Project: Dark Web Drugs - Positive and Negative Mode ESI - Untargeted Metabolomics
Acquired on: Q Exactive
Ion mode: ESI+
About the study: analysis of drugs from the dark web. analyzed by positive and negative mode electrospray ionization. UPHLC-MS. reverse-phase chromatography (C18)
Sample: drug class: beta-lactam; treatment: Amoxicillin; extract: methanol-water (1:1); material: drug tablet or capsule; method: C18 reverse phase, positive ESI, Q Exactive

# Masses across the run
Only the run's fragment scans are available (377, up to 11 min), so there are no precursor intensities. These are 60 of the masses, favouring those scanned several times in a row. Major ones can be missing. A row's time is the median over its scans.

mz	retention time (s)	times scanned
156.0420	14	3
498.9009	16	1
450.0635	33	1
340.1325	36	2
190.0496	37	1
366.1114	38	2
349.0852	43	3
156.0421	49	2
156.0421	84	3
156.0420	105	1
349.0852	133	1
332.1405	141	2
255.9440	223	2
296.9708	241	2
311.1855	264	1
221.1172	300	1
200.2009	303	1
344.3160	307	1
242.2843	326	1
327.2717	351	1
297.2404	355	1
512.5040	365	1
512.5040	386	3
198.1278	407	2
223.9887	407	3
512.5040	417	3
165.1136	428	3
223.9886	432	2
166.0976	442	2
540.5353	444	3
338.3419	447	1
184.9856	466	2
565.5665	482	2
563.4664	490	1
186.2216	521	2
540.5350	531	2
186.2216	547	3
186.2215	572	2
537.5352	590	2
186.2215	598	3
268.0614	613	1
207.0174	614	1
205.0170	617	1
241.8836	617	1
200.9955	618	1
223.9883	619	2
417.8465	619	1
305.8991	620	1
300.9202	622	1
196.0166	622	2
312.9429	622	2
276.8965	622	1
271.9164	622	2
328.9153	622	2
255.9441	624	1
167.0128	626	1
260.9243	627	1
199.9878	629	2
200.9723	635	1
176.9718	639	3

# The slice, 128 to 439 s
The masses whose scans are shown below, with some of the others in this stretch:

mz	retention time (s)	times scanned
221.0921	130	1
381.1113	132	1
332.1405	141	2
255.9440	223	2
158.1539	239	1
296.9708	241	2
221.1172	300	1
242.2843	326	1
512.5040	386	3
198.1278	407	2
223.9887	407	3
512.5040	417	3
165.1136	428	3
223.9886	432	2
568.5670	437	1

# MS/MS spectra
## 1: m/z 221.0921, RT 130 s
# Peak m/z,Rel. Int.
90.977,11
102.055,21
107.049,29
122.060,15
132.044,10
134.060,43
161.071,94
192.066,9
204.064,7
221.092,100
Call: Likely formula C11H12N2O3 ([M+H]+, ion C11H13N2O3+). Estimated probability 0.83.
Annotated peaks: 102.055 C4H8NO2+ | 107.049 C7H7O+ | 122.060 C7H8NO+ (C4H5NO2 lost) | 132.044 C8H6NO+ (C3H7NO2 lost) | 134.060 C8H8NO+ (C3H5NO2 lost) | 161.071 C9H9N2O+ (C2H4O2 lost) | 192.066 C10H10NO3+ (CH3N lost) | 204.064 C11H10NO3+ (NH3 lost) | 221.092 C11H13N2O3+ precursor

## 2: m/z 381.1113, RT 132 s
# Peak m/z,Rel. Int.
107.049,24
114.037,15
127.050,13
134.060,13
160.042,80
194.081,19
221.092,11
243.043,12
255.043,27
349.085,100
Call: Likely formula C17H20N2O6S ([M+H]+, ion C17H21N2O6S+). Estimated probability 0.99.
Annotated peaks: 107.049 C7H7O+ | 114.037 C5H8NS+ | 127.050 C5H7N2O2+ | 134.060 C8H8NO+ | 160.042 C6H10NO2S+ | 194.081 C10H12NO3+ | 221.092 C11H13N2O3+ | 243.043 C9H11N2O4S+ | 255.043 C10H11N2O4S+ | 349.085 C16H17N2O5S+ (CH4O lost)
Candidates for C17H20N2O6S [M+H]+, with the chance of each: COC1(NC(=O)COc2ccccc2)C(=O)N2C(C(=O)O)C(C)(C)SC21 14% | something else 86%

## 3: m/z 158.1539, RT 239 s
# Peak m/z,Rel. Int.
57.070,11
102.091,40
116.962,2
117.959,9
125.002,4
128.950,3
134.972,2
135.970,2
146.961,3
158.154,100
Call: Likely formula C9H19NO ([M+H]+, ion C9H20NO+). Estimated probability 0.92.
Annotated peaks: 57.070 C4H9+ | 102.091 C5H12NO+ (C4H8 lost) | 158.154 C9H20NO+ precursor

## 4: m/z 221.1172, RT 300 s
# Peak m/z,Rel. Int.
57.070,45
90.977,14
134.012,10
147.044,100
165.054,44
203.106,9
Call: Composition C13H17O3+; not identified further. Estimated probability 1.00.
Annotated peaks: 57.070 C4H9+ | 147.044 C9H7O2+ (C4H10O lost) | 165.054 C9H9O3+ (C4H8 lost) | 203.106 C13H15O2+ (H2O lost)

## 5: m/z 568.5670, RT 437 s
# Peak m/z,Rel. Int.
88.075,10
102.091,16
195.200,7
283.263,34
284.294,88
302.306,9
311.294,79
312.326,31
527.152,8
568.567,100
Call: Composition C36H74NO3+; not identified further. Estimated probability 0.99. Likely class: Fatty Acyls.
Annotated peaks: 283.263 C18H35O2+ | 284.294 C18H38NO+ | 302.306 C18H40NO2+ | 311.294 C20H39O2+ | 312.326 C20H42NO+ | 568.567 C36H74NO3+ precursor

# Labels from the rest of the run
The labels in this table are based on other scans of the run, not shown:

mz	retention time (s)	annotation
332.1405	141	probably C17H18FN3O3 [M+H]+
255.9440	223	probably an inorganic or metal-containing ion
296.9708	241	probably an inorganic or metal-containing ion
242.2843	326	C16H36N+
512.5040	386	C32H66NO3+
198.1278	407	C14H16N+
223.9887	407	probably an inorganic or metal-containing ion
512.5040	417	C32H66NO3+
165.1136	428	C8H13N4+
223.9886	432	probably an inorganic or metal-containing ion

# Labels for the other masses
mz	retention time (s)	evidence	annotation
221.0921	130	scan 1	probably C11H12N2O3 [M+H]+
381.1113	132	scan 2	probably C17H20N2O6S [M+H]+
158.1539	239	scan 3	probably C9H19NO [M+H]+
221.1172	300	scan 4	C13H17O3+
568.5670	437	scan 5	C36H74NO3+